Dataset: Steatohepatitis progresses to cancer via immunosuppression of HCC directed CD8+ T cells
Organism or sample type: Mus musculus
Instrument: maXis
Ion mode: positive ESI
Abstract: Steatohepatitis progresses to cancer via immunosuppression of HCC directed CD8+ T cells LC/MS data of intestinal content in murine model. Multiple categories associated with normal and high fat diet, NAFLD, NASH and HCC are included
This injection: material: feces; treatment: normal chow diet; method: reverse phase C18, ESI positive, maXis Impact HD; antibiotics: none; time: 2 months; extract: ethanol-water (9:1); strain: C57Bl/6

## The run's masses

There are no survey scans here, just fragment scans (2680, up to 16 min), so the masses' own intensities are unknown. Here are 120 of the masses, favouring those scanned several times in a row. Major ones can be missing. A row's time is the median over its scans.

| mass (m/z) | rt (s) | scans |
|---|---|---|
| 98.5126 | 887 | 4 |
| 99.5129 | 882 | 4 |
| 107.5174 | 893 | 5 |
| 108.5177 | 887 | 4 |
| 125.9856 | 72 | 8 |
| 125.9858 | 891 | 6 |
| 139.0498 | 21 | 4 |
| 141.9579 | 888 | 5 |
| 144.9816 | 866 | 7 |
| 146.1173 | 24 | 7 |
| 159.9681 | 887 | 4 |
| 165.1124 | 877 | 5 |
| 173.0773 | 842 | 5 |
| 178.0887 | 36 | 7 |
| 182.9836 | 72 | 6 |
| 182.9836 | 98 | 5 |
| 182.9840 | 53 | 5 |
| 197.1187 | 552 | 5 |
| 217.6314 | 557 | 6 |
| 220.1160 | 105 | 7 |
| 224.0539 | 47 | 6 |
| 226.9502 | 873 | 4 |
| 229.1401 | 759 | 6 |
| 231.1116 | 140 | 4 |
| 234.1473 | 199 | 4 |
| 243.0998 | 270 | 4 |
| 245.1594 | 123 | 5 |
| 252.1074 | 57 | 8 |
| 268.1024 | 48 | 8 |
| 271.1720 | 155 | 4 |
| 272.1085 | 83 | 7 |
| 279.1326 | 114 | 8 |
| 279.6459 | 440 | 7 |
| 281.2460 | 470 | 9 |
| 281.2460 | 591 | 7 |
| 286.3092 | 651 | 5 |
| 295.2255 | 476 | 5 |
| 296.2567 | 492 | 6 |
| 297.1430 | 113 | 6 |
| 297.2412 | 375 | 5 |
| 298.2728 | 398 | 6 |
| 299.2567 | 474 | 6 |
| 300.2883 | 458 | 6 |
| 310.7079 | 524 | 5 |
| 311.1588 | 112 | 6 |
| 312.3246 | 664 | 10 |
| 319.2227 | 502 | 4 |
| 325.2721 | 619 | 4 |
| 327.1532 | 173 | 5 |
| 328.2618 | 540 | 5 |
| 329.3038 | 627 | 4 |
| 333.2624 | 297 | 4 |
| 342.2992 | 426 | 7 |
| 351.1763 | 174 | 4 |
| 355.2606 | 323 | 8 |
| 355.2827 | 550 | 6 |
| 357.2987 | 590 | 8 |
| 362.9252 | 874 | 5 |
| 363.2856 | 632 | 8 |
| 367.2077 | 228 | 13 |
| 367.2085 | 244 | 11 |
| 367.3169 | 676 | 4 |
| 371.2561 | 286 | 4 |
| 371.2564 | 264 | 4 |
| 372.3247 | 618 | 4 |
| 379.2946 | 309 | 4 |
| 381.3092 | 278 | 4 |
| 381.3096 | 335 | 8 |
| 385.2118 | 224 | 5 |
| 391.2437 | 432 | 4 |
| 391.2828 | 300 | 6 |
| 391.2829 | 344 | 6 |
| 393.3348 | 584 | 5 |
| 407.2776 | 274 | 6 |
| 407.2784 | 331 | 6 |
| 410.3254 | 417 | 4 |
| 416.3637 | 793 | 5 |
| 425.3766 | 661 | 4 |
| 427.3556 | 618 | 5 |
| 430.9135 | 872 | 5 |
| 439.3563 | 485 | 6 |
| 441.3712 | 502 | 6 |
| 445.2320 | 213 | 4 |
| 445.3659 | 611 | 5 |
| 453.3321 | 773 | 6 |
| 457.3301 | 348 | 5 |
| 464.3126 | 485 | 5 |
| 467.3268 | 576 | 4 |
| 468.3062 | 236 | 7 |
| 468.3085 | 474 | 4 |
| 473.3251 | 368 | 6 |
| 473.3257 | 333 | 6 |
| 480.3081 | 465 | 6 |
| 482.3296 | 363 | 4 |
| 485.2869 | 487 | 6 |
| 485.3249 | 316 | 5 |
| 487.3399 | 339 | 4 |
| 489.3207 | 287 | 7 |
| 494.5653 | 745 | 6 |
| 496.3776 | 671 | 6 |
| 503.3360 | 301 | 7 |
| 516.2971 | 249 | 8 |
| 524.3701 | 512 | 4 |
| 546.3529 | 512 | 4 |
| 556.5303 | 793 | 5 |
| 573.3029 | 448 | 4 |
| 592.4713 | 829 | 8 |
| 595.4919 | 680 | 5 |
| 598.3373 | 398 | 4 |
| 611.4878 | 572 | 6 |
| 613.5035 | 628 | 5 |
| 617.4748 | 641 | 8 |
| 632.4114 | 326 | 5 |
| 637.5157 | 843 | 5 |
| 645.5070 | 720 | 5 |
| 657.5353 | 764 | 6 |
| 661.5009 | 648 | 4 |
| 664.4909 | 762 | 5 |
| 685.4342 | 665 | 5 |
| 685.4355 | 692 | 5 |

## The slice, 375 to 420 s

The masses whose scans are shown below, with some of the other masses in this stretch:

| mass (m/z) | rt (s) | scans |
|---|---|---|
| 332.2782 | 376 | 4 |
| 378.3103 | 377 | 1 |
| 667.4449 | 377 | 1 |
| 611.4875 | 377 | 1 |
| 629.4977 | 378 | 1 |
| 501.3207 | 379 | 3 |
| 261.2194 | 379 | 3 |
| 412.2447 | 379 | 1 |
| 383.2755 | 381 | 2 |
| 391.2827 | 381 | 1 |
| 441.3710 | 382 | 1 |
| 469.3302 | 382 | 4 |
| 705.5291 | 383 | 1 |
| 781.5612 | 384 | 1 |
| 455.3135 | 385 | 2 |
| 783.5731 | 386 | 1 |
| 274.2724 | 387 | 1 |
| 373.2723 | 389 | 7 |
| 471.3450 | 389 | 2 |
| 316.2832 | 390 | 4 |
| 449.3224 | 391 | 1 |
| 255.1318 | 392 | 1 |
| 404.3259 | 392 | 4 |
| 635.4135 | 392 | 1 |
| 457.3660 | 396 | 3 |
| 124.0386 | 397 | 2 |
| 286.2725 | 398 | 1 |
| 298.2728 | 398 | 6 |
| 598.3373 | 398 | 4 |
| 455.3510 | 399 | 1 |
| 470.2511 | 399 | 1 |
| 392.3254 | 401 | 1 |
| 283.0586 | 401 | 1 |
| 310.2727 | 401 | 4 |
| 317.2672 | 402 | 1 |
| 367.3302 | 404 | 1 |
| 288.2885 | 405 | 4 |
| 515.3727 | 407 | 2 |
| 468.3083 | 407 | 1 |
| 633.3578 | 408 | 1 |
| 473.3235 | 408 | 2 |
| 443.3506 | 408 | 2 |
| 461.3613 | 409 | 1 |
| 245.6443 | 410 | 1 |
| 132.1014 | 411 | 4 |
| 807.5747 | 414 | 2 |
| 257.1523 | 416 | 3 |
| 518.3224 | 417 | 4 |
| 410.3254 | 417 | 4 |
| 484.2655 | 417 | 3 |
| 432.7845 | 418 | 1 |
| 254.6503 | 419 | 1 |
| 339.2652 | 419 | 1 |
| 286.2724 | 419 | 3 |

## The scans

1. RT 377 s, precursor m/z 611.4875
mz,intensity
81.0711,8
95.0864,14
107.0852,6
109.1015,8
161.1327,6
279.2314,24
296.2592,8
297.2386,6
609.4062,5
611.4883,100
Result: Best ion formula, uncertain: C36H67O7+. Another ion of the same compound would help confirm this. Confidence 0.90.
Annotated peaks:
611.4883: C36H67O7+ (precursor)
297.2386: C18H33O3+
279.2314: C18H31O2+
161.1327: C12H17+
109.1015: C8H13+
107.0852: C8H11+
95.0864: C7H11+
81.0711: C6H9+

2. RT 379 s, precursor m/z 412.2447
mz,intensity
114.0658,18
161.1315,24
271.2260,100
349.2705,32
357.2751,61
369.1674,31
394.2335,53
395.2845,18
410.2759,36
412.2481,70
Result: [M+H]+ of LPE 13:0, C18H38NO7P (rule-based lipid annotation).
Annotated peaks:
412.2481: C18H39NO7P+ (precursor)
394.2335: C18H37NO6P+
271.2260: C16H31O3+
161.1315: C12H17+

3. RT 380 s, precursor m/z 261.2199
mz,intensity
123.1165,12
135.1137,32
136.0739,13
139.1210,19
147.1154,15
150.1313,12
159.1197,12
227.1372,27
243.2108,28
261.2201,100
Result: Best ion formula, uncertain: C18H29O+.

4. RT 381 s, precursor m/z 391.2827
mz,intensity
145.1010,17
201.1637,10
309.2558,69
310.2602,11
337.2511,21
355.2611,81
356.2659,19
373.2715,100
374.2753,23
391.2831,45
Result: Neutral formula C24H38O4 ([M+H]+); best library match 12-Ketolithocholic acid, SMILES CC(CCC(=O)O)C1CCC2C3CCC4CC(O)CCC4(C)C3CC(=O)C12C. Belongs to Lipids and lipid-like molecules > Steroids and steroid derivatives.
Annotated peaks:
391.2831: C24H39O4+ (precursor)
373.2715: C24H37O3+
355.2611: C24H35O2+
337.2511: C24H33O+
309.2558: C23H33+
201.1637: C15H21+
145.1010: C11H13+

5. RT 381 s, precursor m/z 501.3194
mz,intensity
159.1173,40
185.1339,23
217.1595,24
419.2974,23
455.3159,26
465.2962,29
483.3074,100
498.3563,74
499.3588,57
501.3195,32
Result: Best ion formula, uncertain: C30H45O6+. Confidence 0.85.
Annotated peaks:
501.3195: C30H45O6+ (precursor)
483.3074: C30H43O5+
465.2962: C30H41O4+
455.3159: C29H43O4+
217.1595: C15H21O+
159.1173: C12H15+

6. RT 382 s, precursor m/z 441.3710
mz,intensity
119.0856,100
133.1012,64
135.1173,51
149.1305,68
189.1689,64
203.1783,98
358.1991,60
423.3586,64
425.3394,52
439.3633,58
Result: The ion is C30H49O2+.

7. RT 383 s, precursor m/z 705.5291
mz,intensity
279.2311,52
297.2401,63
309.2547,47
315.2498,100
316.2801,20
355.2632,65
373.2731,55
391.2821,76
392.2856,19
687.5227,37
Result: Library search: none. No confident formula. Precursor loses H2O to 687.5227.

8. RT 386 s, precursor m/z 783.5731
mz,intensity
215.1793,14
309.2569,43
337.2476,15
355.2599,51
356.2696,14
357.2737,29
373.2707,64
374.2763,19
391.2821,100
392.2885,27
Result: Best ion formula, uncertain: C48H79O8+. A better scan would help confirm this. Confidence 0.55.
Annotated peaks:
391.2821: C24H39O4+
373.2707: C24H37O3+
357.2737: C24H37O2+
355.2599: C24H35O2+
337.2476: C24H33O+
309.2569: C23H33+
215.1793: C16H23+
Ranked candidates for C48H78O8 [M+H]+:
CC(CCC(=O)O)C1CCC2C3C(O)CC4CC(OC(=O)CCC(C)C5CCC6C7C(O)CC8CC(O)CCC8(C)C7CC(O)C56C)CCC4(C)C3CCC12C 0.17
CC(CCC(=O)OC1CCC2(C)C(C1)CC(O)C1C2CC(O)C2(C)C(C(C)CCC(=O)O)CCC12)C1CCC2C3CCC4CC(O)CCC4(C)C3CC(O)C12C 0.04
CC(CCC(=O)OC1CCC2(C)C(C1)CC(O)C1C2CC(O)C2(C)C(C(C)CCC(=O)O)CCC12)C1CCC2C3C(O)CC4CC(O)CCC4(C)C3CCC12C 0.03
none of these 0.76

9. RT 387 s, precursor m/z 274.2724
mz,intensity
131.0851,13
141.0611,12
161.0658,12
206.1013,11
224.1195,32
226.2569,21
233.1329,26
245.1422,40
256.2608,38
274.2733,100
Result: The ion is C16H36NO2+. A better scan would help confirm this. Some main peaks are unassigned, so the spectrum may be mixed.

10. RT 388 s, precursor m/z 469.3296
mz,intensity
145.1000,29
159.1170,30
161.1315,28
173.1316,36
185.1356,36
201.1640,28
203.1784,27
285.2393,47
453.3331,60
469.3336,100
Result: Best ion formula, uncertain: C30H45O4+. Confidence 0.86.
Annotated peaks:
469.3336: C30H45O4+ (precursor)
285.2393: C17H33O3+
203.1784: C15H23+
201.1640: C15H21+
173.1316: C13H17+
161.1315: C12H17+
159.1170: C12H15+
145.1000: C11H13+

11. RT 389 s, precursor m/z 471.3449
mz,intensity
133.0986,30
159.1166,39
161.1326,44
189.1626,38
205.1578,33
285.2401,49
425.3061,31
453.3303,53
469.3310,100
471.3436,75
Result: The ion is C30H47O4+. Confidence 0.94.
Annotated peaks:
471.3436: C30H47O4+ (precursor)
453.3303: C30H45O3+
425.3061: C28H41O3+
285.2401: C17H33O3+
205.1578: C14H21O+
189.1626: C14H21+
161.1326: C12H17+
159.1166: C12H15+

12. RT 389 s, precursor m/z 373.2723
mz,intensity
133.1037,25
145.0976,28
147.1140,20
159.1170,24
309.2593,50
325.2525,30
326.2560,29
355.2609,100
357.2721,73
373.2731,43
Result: The ion is C24H37O3+. Confidence 0.98.
Annotated peaks:
373.2731: C24H37O3+ (precursor)
355.2609: C24H35O2+
325.2525: C23H33O+
309.2593: C23H33+
159.1170: C12H15+

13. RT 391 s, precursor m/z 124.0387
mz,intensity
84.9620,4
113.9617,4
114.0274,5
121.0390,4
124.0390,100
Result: Best ion formula, uncertain: C6H6NO2+.

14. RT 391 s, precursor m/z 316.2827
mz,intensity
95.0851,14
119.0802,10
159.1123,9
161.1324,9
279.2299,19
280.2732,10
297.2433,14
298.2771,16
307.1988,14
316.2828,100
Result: Best ion formula, uncertain: C18H38NO3+. A better scan would help confirm this.

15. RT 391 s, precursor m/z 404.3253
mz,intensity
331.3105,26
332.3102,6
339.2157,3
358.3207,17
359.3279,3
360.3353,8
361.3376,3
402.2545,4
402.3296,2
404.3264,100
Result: C24H42N3O2+; most likely C24H41N3O2 as [M+H]+. No structure assigned. Confidence 0.90. Likely class: Carboxylic acids and derivatives. A better scan would help confirm this.
Annotated peaks:
404.3264: C24H42N3O2+ (precursor)
360.3353: C23H42N3+
358.3207: C23H40N3+
331.3105: C22H39N2+
Ranked candidates for C24H41N3O2 [M+H]+:
CCCCCCCCC=CCCCCCCCC1NC(C(=O)O)Cc2[nH]cnc21 (in silico) 0.18
none of these 0.82

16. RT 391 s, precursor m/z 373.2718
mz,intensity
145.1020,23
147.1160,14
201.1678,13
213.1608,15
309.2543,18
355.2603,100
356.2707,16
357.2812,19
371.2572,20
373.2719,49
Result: The ion is C24H37O3+. Confidence 0.97. Likely class: Steroids and steroid derivatives.
Annotated peaks:
373.2719: C24H37O3+ (precursor)
355.2603: C24H35O2+
309.2543: C23H33+
213.1608: C16H21+
147.1160: C11H15+
145.1020: C11H13+

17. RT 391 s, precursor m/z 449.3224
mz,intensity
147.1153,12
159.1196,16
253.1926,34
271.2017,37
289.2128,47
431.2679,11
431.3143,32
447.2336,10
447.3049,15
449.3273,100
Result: Best ion formula, uncertain: C27H45O5+. A better scan would help confirm this.

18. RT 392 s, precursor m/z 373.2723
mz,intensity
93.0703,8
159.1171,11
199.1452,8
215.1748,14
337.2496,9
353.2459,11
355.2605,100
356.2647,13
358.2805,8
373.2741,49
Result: The ion is C24H37O3+. Confidence 0.97. Likely class: Steroids and steroid derivatives.
Annotated peaks:
373.2741: C24H37O3+ (precursor)
355.2605: C24H35O2+
337.2496: C24H33O+
199.1452: C15H19+
159.1171: C12H15+
93.0703: C7H9+

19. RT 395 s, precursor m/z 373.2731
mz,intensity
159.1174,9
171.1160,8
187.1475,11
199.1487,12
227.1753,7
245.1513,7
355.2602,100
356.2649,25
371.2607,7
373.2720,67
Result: The ion is C24H37O3+. Confidence 0.97. Likely class: Steroids and steroid derivatives.
Annotated peaks:
373.2720: C24H37O3+ (precursor)
355.2602: C24H35O2+
245.1513: C16H21O2+
199.1487: C15H19+
187.1475: C14H19+
171.1160: C13H15+
159.1174: C12H15+

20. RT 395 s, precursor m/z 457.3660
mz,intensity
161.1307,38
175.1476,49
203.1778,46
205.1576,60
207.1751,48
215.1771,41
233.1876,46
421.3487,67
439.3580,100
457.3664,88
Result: The ion is C30H49O3+. Confidence 1.00.
Annotated peaks:
457.3664: C30H49O3+ (precursor)
439.3580: C30H47O2+
421.3487: C30H45O+
233.1876: C16H25O+
215.1771: C16H23+
207.1751: C14H23O+
205.1576: C14H21O+
203.1778: C15H23+
175.1476: C13H19+
161.1307: C12H17+

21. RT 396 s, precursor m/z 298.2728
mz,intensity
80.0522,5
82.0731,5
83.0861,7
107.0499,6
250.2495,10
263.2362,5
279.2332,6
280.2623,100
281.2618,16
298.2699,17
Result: C18H36NO2+; most likely C18H35NO2 as [M+H]+. No structure assigned. Confidence 0.90.
Annotated peaks:
298.2699: C18H36NO2+ (precursor)
280.2623: C18H34NO+
263.2362: C18H31O+
250.2495: C17H32N+
107.0499: C7H7O+
83.0861: C6H11+

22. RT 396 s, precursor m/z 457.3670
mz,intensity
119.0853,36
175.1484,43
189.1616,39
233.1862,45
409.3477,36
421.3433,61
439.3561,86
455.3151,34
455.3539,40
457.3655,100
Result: C30H49O3+; most likely C30H48O3 as [M+H]+. No structure assigned. Confidence 0.81.
Annotated peaks:
457.3655: C30H49O3+ (precursor)
439.3561: C30H47O2+
421.3433: C30H45O+
409.3477: C29H45O+
233.1862: C16H25O+
189.1616: C14H21+
175.1484: C13H19+
119.0853: C9H11+

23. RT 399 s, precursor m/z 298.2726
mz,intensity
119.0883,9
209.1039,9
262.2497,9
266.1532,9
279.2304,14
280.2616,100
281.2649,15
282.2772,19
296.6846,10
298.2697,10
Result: The ion is C18H36NO2+. Confidence 0.99.
Annotated peaks:
298.2697: C18H36NO2+ (precursor)
280.2616: C18H34NO+
262.2497: C18H32N+

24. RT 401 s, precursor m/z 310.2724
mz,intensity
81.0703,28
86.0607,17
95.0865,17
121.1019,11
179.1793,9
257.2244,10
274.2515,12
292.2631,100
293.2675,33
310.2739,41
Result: The ion is C19H36NO2+. Confidence 1.00.
Annotated peaks:
310.2739: C19H36NO2+ (precursor)
292.2631: C19H34NO+
274.2515: C19H32N+
257.2244: C19H29+
179.1793: C13H23+
121.1019: C9H13+
95.0865: C7H11+
86.0607: C4H8NO+
81.0703: C6H9+

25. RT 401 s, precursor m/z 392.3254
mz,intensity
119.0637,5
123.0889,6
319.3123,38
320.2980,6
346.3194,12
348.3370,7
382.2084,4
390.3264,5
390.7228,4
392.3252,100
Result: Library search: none. Candidate ion formulas, none certain: C23H42N3O2+, score 0.52. If right, neutral C23H41N3O2, [M+H]+. If C23H42N3O2+: assigned ions: 348.3370 C22H42N3+, 346.3194 C22H40N3+, 319.3123 C21H39N2+. Precursor loses CO2 to 348.3370, CH2O2 to 346.3194.

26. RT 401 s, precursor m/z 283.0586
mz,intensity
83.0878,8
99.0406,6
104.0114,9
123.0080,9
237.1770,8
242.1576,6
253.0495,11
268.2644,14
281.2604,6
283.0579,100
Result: Best ion formula, uncertain: C16H11O5+.

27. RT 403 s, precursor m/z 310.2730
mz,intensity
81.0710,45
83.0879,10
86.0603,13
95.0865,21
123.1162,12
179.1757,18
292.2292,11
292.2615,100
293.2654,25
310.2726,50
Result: The ion is C19H36NO2+. Confidence 1.00.
Annotated peaks:
310.2726: C19H36NO2+ (precursor)
292.2615: C19H34NO+
123.1162: C9H15+
95.0865: C7H11+
86.0603: C4H8NO+
81.0710: C6H9+

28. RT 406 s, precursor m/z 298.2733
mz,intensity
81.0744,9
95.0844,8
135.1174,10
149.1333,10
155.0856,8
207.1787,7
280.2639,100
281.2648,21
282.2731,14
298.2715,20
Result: The ion is C18H36NO2+. Confidence 0.92.
Annotated peaks:
298.2715: C18H36NO2+ (precursor)
280.2639: C18H34NO+
149.1333: C11H17+
135.1174: C10H15+
95.0844: C7H11+

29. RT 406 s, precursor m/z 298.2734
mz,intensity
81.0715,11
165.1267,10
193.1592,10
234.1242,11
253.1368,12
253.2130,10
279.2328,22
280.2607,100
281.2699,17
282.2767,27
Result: The ion is C18H36NO2+. Confidence 0.98.
Annotated peaks:
280.2607: C18H34NO+
253.2130: C16H29O2+

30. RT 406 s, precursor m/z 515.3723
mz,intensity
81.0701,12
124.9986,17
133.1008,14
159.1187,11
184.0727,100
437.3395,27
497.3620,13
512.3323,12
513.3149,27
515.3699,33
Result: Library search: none. No confident formula. Precursor loses H2O to 497.3620. By mass alone: 81.0701 C6H9+.

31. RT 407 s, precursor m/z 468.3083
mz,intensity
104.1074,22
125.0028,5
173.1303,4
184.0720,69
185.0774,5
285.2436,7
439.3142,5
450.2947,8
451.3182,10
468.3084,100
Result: lysophosphatidylcholine; LPC 14:0; C22H46NO7P; [M+H]+.
Annotated peaks:
468.3084: C22H47NO7P+ (precursor)
450.2947: C22H45NO6P+
184.0720: C5H15NO4P+
173.1303: C13H17+
104.1074: C5H14NO+

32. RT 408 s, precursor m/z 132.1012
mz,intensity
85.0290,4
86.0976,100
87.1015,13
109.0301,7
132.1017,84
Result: C6H14NO2+; most likely C6H13NO2 as [M+H]+. No structure assigned. Confidence 0.98. Likely class: Carboxylic acids and derivatives.
Annotated peaks:
132.1017: C6H14NO2+ (precursor)
86.0976: C5H12N+
Ranked candidates for C6H13NO2 [M+H]+:
2-(propylamino)propanoic acid, CCCNC(C)C(=O)O 0.07
Leucine, CC(C)CC(N)C(=O)O 0.07
none of these 0.86

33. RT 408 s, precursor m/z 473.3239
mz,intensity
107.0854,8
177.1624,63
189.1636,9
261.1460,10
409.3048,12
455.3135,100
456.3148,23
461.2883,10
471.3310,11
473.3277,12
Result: C29H45O5+; most likely C29H44O5 as [M+H]+. No structure assigned. Confidence 0.93.
Annotated peaks:
473.3277: C29H45O5+ (precursor)
455.3135: C29H43O4+
409.3048: C28H41O2+
261.1460: C16H21O3+
189.1636: C14H21+
177.1624: C13H21+
107.0854: C8H11+

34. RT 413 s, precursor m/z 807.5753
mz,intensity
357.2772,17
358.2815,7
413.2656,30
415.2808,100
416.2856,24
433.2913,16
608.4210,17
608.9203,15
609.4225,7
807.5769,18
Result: The ion is C48H80NaO8+. Confidence 1.00. Likely class: Steroids and steroid derivatives.

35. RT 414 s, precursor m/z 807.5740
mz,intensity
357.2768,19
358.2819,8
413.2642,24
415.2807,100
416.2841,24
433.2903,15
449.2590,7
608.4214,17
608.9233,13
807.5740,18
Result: The ion is C48H80NaO8+. Confidence 1.00. Likely class: Steroids and steroid derivatives.
Annotated peaks:
807.5740: C48H80NaO8+ (precursor)
449.2590: C27H38NaO4+

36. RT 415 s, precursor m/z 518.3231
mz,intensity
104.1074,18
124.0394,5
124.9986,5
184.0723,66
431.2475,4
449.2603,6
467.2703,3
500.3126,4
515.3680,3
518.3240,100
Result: Level 3: LPC 18:3 | C26H48NO7P | [M+H]+.
Annotated peaks:
518.3240: C26H49NO7P+ (precursor)
500.3126: C26H47NO6P+
449.2603: C22H42O7P+
184.0723: C5H15NO4P+
124.9986: C2H6O4P+
124.0394: C6H6NO2+
104.1074: C5H14NO+

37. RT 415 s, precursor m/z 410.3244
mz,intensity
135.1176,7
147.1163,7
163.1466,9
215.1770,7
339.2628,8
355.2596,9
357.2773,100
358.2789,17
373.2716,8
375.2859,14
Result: [M+NH4]+ of C24H40O4. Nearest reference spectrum ChenoDeoxyCholic acid, CC(CCC(=O)O)C1CCC2C3C(O)CC4CC(O)CCC4(C)C3CCC12C; the fit is partial, so an isomer is as likely. Could also be Deoxycholic acid (CC(CCC(=O)O)C1CCC2C3CCC4CC(O)CCC4(C)C3CC(O)C12C). Compound class: Lipids and lipid-like molecules > Steroids and steroid derivatives.
Annotated peaks:
375.2859: C24H39O3+
357.2773: C24H37O2+
339.2628: C24H35O+
215.1770: C16H23+
163.1466: C12H19+
147.1163: C11H15+
135.1176: C10H15+

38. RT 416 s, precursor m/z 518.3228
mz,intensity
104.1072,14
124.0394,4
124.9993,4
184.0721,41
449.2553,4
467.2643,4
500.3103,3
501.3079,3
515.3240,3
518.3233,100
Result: Lipid: LPC 18:3 (C26H48NO7P, [M+H]+). Double-bond position and branching are not determined.
Annotated peaks:
518.3233: C26H49NO7P+ (precursor)
500.3103: C26H47NO6P+
184.0721: C5H15NO4P+
124.9993: C2H6O4P+
124.0394: C6H6NO2+
104.1072: C5H14NO+

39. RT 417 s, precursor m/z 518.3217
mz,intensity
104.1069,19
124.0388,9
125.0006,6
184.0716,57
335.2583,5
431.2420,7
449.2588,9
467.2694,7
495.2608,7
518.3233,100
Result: lysophosphatidylcholine; LPC 18:3; C26H48NO7P; [M+H]+. The chain is known only by its carbons and double bonds.
Annotated peaks:
518.3233: C26H49NO7P+ (precursor)
335.2583: C21H35O3+
184.0716: C5H15NO4P+
125.0006: C2H6O4P+
124.0388: C6H6NO2+
104.1069: C5H14NO+

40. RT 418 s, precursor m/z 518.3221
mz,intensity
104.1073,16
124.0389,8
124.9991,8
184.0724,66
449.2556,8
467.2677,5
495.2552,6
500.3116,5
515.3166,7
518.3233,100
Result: Fragments are those of a lysophosphatidylcholine. Mass fits LPC 18:3, C26H48NO7P, as [M+H]+. Double-bond position and branching are not determined.
Annotated peaks:
518.3233: C26H49NO7P+ (precursor)
500.3116: C26H47NO6P+
184.0724: C5H15NO4P+
124.9991: C2H6O4P+
124.0389: C6H6NO2+
104.1073: C5H14NO+

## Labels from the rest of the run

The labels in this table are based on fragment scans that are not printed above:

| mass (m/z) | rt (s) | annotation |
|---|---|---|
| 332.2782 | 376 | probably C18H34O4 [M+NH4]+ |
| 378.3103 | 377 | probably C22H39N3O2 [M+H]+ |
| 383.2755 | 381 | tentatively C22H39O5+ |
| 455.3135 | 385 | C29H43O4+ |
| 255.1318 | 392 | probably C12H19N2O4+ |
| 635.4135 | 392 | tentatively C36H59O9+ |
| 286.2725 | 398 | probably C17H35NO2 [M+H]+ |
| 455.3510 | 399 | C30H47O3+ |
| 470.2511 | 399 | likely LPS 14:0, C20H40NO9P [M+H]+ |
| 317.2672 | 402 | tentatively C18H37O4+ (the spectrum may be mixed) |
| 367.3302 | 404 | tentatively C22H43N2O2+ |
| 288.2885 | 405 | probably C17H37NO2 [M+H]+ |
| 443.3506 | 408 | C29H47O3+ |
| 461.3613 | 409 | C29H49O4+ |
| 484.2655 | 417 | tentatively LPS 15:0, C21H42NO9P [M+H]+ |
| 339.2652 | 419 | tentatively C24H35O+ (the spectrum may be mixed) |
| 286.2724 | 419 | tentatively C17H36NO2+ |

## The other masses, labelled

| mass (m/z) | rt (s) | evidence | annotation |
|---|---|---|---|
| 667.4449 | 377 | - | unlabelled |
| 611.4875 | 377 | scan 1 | tentatively C36H67O7+ |
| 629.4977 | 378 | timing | probably [2M+H]+ of the molecule that gives 332.2782 (C18H34O4) |
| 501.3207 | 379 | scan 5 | tentatively C30H45O6+ |
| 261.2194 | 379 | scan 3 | tentatively C18H29O+ |
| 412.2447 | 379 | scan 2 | LPE 13:0, C18H38NO7P [M+H]+ |
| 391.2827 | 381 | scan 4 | putatively 12-Ketolithocholic acid, C24H38O4 [M+H]+ |
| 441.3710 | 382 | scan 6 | probably C30H49O2+ |
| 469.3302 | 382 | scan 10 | tentatively C30H45O4+ |
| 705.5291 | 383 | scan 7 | unlabelled |
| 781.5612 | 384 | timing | probably [2M+H]+ of the molecule that gives 391.2827 (putatively 12-Ketolithocholic acid) |
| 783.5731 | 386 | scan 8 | tentatively C48H79O8+ |
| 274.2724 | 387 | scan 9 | probably C16H36NO2+ (the spectrum may be mixed) |
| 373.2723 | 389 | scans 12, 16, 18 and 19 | C24H37O3+ |
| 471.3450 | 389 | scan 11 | C30H47O4+ |
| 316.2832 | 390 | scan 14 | tentatively C18H38NO3+ |
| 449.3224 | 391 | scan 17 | tentatively C27H45O5+ |
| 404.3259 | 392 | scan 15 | probably C24H41N3O2 [M+H]+ |
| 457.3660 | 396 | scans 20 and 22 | probably C30H48O3 [M+H]+ |
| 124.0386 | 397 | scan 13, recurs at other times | tentatively C6H6NO2+ (perhaps background, or a peak's tail) |
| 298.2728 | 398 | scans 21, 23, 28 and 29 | probably C18H35NO2 [M+H]+ |
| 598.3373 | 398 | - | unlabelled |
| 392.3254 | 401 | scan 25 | unlabelled |
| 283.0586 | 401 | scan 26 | tentatively C16H11O5+ |
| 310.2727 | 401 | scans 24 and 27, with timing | C19H36NO2+, though it may just be [M+Na]+ of the molecule that gives 288.2885 (C17H37NO2) |
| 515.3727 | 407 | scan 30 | unlabelled |
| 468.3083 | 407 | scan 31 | LPC 14:0, C22H46NO7P [M+H]+ |
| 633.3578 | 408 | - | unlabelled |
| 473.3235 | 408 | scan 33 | probably C29H44O5 [M+H]+ |
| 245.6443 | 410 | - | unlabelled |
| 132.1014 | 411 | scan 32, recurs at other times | probably C6H13NO2 [M+H]+ (perhaps background, or a peak's tail) |
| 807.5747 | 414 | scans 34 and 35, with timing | probably [2M+Na]+ of the molecule that gives 410.3254 (tentatively ChenoDeoxyCholic acid or an isomer) |
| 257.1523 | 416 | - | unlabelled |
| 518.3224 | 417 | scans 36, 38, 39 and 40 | LPC 18:3, C26H48NO7P [M+H]+ |
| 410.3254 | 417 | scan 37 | tentatively ChenoDeoxyCholic acid or an isomer, C24H40O4 [M+NH4]+ |
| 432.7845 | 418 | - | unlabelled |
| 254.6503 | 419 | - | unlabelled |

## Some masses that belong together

- At 376 s, 2 masses probably come from one molecule, C18H34O4: 332.2782 [M+NH4]+ and 629.4977 [2M+H]+.
- At 381 s, 2 masses probably come from one molecule, putatively 12-Ketolithocholic acid (C24H38O4): 391.2827 [M+H]+ and 781.5612 [2M+H]+.
- At 417 s, 2 masses probably come from one molecule, tentatively ChenoDeoxyCholic acid or an isomer (C24H40O4): 410.3254 [M+NH4]+ and 807.5747 [2M+Na]+.